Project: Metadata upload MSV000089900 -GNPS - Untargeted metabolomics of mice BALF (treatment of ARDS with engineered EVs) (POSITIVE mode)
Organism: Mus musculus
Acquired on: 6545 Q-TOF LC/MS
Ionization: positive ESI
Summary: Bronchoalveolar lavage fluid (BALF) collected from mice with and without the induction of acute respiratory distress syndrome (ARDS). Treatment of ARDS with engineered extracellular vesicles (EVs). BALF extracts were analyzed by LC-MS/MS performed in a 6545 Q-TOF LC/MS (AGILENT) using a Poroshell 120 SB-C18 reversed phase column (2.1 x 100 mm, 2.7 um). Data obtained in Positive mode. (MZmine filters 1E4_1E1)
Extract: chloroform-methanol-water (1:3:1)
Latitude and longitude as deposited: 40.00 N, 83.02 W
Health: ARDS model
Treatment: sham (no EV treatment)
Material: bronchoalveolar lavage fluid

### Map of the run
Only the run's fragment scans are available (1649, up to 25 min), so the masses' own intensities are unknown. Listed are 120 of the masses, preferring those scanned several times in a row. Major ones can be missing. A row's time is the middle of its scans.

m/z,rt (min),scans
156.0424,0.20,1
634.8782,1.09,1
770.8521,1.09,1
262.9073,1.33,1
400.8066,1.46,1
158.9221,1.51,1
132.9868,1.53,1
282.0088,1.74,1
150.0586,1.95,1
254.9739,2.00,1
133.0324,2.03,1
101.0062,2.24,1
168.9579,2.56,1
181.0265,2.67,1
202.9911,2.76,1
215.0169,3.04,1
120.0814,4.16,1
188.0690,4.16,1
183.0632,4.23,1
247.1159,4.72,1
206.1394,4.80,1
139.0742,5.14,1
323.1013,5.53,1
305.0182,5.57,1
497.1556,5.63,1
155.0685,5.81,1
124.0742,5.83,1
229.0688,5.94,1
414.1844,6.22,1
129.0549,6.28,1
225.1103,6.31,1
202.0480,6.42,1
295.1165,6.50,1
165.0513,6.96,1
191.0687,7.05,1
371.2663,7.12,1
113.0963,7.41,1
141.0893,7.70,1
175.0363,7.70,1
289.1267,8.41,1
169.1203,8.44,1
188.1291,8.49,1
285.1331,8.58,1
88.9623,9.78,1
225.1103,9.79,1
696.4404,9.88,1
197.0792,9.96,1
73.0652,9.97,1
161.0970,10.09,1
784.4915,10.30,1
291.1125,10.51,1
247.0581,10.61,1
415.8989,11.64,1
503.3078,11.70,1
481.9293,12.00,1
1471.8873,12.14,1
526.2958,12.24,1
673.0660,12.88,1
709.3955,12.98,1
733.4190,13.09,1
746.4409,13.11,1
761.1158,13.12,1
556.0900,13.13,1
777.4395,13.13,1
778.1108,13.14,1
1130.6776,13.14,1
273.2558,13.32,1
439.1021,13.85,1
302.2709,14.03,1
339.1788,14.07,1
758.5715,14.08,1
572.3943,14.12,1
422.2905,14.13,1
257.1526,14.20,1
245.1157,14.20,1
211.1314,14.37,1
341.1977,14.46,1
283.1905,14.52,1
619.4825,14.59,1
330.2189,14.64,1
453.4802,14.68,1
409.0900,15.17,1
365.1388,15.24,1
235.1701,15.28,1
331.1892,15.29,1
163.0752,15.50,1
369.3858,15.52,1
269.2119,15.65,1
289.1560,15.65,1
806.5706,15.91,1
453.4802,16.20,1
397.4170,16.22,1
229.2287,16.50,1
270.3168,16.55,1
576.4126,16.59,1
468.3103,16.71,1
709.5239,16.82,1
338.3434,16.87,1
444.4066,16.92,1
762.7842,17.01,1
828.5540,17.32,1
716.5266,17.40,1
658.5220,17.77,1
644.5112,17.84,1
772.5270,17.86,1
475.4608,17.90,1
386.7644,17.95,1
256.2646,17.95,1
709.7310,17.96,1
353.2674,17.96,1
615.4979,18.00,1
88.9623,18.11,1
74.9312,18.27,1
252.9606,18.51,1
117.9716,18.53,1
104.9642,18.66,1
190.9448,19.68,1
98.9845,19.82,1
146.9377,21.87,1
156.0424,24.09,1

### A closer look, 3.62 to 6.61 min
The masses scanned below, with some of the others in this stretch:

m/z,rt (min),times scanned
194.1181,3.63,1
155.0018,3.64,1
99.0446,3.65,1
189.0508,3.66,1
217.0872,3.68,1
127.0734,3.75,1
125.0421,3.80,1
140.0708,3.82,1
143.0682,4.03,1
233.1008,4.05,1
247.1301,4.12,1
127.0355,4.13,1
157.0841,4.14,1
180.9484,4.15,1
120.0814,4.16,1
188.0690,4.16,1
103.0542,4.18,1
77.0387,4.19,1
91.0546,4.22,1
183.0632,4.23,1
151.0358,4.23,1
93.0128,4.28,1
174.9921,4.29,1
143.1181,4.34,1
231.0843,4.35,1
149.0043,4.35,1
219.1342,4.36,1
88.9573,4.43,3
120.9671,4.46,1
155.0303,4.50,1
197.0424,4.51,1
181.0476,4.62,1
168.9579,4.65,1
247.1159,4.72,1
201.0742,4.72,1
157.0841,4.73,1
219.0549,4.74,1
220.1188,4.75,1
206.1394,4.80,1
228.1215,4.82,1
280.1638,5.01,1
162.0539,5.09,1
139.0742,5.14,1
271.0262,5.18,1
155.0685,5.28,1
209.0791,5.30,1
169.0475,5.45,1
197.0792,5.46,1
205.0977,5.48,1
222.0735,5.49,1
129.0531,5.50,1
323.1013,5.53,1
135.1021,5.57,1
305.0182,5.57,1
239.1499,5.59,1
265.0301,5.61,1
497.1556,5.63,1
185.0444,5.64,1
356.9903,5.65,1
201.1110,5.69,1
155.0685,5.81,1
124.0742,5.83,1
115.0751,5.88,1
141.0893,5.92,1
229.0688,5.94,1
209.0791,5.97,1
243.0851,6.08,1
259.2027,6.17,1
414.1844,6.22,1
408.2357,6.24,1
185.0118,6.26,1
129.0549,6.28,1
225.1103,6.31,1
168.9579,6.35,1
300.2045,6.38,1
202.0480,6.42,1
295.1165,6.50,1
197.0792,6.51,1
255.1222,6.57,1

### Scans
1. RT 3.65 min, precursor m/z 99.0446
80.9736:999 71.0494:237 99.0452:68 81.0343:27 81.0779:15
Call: Losses from the precursor: CO to 71.0494. Ion formula probably C5H7O2+.

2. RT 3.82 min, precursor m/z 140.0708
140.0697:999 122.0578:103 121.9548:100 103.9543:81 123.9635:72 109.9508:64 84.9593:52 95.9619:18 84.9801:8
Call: Ion formula probably C7H10NO2+.

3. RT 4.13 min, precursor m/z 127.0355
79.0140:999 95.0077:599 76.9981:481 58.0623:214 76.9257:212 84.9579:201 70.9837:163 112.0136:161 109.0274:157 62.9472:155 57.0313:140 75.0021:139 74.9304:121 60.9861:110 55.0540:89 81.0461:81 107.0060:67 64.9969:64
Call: Probably not a sample metabolite as such: magnesium adduct ion, MgC3H7N2O2+.

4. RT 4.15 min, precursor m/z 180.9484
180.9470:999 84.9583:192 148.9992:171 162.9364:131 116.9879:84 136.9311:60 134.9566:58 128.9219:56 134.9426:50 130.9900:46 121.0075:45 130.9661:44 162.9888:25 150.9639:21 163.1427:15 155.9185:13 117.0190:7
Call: Likely inorganic or metal-containing ion.

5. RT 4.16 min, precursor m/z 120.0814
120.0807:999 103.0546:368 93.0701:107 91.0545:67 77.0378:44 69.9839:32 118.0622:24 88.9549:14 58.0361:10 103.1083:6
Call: Assigned product ions: 103.0546 C8H7+, 93.0701 C7H9+. The ion is C8H10N+.

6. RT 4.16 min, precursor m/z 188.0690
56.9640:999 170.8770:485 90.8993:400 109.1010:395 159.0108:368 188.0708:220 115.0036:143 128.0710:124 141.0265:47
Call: Ion formula probably C9H11NNaO2+. This ion alone may not settle the call. Much of the strong signal is not assigned to this ion.

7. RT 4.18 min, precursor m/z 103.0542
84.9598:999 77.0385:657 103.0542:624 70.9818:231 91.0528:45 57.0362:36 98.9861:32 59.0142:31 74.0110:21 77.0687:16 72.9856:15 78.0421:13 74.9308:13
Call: The ion is C8H7+. Possibly formed in the source.

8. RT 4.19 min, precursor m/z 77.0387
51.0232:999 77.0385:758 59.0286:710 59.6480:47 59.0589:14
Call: Ion formula probably C6H5+.

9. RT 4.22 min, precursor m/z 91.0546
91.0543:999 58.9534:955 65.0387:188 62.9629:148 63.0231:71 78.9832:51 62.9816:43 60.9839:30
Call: Ion formula probably C7H7+. Possibly formed in the source.

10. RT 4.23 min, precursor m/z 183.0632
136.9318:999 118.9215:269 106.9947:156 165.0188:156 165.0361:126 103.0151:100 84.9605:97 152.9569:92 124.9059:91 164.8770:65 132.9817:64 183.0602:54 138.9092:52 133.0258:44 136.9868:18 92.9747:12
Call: Likely inorganic or metal-containing ion. This scan alone may not settle the call.

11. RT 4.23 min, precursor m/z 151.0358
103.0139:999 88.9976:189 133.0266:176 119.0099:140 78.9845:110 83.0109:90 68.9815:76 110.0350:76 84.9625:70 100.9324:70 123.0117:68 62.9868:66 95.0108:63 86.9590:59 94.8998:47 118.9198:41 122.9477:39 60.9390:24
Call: Losses from the precursor: CH4O to 119.0099. Ranked ion formulas (unconfirmed): C3H7N2O5+, score 0.15.

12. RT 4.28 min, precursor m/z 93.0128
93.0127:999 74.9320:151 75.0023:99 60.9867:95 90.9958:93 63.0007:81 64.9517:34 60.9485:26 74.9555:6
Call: Losses from the precursor: H2O to 75.0023, CH4O to 60.9867.

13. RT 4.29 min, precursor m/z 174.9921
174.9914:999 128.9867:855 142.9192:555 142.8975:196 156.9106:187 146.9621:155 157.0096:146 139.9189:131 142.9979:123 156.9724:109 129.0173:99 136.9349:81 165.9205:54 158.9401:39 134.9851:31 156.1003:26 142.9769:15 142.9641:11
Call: Likely inorganic or metal-containing ion.

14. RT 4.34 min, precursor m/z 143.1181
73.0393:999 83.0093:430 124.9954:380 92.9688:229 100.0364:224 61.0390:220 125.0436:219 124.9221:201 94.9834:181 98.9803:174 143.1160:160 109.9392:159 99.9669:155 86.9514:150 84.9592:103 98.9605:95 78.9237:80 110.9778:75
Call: Ion formula probably C7H15N2O+. Much of the strong signal is not assigned to this ion.

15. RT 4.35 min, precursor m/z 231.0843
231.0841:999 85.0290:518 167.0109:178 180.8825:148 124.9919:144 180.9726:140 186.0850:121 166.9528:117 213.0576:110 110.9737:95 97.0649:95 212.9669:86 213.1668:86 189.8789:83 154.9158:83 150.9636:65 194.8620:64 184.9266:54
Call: No annotation.

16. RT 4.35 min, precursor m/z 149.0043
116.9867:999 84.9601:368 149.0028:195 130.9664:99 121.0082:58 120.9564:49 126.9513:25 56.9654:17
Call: Likely inorganic or metal-containing ion.

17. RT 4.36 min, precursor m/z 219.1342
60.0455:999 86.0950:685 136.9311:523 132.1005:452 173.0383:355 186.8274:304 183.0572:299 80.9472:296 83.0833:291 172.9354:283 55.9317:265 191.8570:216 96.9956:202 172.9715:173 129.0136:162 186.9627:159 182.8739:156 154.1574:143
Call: The ion is C9H19N2O4+. This scan alone may not settle the call. Much of the strong signal is not assigned to this ion.

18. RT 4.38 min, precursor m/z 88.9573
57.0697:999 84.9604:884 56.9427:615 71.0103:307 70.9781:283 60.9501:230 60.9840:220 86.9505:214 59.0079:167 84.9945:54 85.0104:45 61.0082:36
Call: Likely inorganic or metal-containing ion.

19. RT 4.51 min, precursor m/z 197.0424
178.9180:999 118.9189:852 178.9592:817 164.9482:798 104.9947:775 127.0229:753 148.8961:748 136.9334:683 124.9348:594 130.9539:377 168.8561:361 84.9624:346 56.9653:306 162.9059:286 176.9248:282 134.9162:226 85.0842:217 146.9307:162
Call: Likely inorganic or metal-containing ion.

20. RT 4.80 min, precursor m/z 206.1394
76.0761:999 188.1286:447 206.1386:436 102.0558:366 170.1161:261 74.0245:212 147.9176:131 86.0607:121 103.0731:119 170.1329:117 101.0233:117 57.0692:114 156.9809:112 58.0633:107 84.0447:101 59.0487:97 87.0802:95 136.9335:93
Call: Neutral losses: H2O (water) to 188.1286. Formula C9H19NO4, ion [M+H]+. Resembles Dexpanthenol (OCC(C)(C)C(O)C(=O)NCCCO) but not peak for peak; possibly an isomer. Class: Lipids and lipid-like molecules / Fatty Acyls.

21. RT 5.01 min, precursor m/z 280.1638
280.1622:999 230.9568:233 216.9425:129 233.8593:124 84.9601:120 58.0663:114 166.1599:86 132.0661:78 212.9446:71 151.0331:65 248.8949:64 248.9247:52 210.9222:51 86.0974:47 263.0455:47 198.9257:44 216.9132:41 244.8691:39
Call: No confident match or formula.

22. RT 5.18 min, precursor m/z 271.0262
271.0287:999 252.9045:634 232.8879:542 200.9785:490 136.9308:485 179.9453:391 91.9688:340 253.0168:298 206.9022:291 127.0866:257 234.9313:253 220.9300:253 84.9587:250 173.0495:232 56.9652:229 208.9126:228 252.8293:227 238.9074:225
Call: Likely inorganic or metal-containing ion.

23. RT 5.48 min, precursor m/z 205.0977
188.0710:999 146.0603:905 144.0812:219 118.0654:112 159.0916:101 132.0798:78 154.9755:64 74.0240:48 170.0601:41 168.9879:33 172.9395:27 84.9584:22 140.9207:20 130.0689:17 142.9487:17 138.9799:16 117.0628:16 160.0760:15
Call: Losses: H3N (ammonia) to 188.0710. C11H12N2O2, seen as [M+H]+. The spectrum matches Tryptophan, NC(Cc1c[nH]c2ccccc12)C(=O)O (MSI level 2). The isomer O=C(O)CNCc1c[nH]c2ccccc12 fits about as well. (Organoheterocyclic compounds > Indoles and derivatives)

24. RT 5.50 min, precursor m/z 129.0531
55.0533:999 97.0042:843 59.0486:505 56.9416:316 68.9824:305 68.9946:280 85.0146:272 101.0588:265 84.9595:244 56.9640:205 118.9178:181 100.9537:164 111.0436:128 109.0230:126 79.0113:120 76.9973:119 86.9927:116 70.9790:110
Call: Losses from the precursor: CO to 101.0588, C2H2O3 to 55.0533.

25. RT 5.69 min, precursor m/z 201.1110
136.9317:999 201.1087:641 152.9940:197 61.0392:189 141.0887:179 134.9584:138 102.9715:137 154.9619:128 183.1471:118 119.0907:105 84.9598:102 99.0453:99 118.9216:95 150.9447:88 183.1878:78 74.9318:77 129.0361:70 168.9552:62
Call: Likely inorganic or metal-containing ion. This scan alone may not settle the call.

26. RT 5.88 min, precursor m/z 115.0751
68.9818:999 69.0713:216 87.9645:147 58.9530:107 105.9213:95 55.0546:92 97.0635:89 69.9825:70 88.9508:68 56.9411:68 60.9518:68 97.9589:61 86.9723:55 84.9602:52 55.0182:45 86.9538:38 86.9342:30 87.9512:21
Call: Ion formula probably C6H11O2+. This scan alone may not settle the call. Much of the strong signal is not assigned to this ion.

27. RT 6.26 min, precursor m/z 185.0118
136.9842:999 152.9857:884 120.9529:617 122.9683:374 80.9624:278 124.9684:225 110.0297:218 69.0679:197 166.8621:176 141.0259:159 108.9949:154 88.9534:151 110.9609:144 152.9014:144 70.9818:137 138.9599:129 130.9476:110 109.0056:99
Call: Likely inorganic or metal-containing ion.

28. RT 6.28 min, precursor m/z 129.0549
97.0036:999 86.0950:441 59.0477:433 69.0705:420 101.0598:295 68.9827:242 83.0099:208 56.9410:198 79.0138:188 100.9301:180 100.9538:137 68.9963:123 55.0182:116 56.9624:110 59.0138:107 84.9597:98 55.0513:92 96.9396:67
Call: Losses from the precursor: CO to 101.0598.

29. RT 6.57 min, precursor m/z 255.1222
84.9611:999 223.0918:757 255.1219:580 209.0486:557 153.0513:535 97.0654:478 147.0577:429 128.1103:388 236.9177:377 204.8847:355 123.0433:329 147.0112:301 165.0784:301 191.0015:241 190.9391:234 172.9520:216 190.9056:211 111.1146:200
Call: No annotation.

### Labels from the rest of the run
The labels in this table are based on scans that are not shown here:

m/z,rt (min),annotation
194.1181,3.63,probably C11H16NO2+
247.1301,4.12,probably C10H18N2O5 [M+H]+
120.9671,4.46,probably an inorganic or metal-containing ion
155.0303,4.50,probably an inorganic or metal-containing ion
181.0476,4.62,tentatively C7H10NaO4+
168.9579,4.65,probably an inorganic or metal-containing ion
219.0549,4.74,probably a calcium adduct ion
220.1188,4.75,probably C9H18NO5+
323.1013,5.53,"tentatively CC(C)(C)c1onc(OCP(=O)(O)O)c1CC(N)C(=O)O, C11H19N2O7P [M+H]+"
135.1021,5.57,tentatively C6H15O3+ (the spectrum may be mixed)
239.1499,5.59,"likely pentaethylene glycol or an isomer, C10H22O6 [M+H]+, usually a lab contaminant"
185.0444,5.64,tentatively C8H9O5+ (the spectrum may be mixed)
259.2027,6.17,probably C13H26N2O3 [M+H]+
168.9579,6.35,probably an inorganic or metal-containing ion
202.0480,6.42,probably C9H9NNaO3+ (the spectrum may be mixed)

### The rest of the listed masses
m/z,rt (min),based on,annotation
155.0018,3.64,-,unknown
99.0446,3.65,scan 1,tentatively C5H7O2+
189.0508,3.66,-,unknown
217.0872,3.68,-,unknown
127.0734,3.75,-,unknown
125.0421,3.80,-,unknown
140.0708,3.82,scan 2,tentatively C7H10NO2+
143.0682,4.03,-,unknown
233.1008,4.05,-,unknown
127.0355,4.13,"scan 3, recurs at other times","probably a magnesium adduct ion (perhaps background, or a peak's tail)"
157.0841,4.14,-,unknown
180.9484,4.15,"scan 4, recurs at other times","probably an inorganic or metal-containing ion (perhaps background, or a peak's tail)"
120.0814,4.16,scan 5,C8H10N+
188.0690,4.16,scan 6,tentatively C9H11NNaO2+ (the spectrum may be mixed)
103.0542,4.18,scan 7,probably C8H7+
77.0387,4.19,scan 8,tentatively C6H5+
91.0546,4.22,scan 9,tentatively C7H7+
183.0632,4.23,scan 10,probably an inorganic or metal-containing ion
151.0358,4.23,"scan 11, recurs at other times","unknown (perhaps background, or a peak's tail)"
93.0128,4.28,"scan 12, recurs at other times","unknown (perhaps background, or a peak's tail)"
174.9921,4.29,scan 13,probably an inorganic or metal-containing ion
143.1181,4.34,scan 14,tentatively C7H15N2O+ (the spectrum may be mixed)
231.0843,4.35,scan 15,unknown
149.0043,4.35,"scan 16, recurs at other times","probably an inorganic or metal-containing ion (perhaps background, or a peak's tail)"
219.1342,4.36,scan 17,probably C9H19N2O4+ (the spectrum may be mixed)
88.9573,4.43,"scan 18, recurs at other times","probably an inorganic or metal-containing ion (perhaps background, or a peak's tail)"
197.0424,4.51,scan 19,probably an inorganic or metal-containing ion
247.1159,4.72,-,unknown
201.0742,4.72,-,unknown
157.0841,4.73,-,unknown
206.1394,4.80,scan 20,"tentatively Dexpanthenol or an isomer, C9H19NO4 [M+H]+"
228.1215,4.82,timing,probably [M+Na]+ of the molecule that gives 206.1394 (tentatively Dexpanthenol or an isomer)
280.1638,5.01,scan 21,unknown
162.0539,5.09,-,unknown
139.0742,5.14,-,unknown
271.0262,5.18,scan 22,probably an inorganic or metal-containing ion
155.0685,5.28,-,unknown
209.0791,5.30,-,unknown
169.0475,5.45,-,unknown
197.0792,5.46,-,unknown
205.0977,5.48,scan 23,"putatively Tryptophan or an isomer, C11H12N2O2 [M+H]+"
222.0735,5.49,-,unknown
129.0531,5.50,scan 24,unknown
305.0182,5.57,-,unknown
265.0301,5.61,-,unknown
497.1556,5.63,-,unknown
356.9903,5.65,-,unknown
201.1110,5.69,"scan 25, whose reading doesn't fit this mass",unknown
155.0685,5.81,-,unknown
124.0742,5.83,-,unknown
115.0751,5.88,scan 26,tentatively C6H11O2+ (the spectrum may be mixed)
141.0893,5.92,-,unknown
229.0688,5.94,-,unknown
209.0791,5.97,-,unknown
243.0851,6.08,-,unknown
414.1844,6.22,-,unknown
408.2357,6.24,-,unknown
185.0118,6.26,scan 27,probably an inorganic or metal-containing ion
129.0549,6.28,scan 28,unknown
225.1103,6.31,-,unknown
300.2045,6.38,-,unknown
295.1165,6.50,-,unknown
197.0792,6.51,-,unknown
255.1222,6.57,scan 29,unknown

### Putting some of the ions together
- At 4.80 min, 2 masses probably come from one molecule, tentatively Dexpanthenol or an isomer (C9H19NO4): 206.1394 [M+H]+ and 228.1215 [M+Na]+.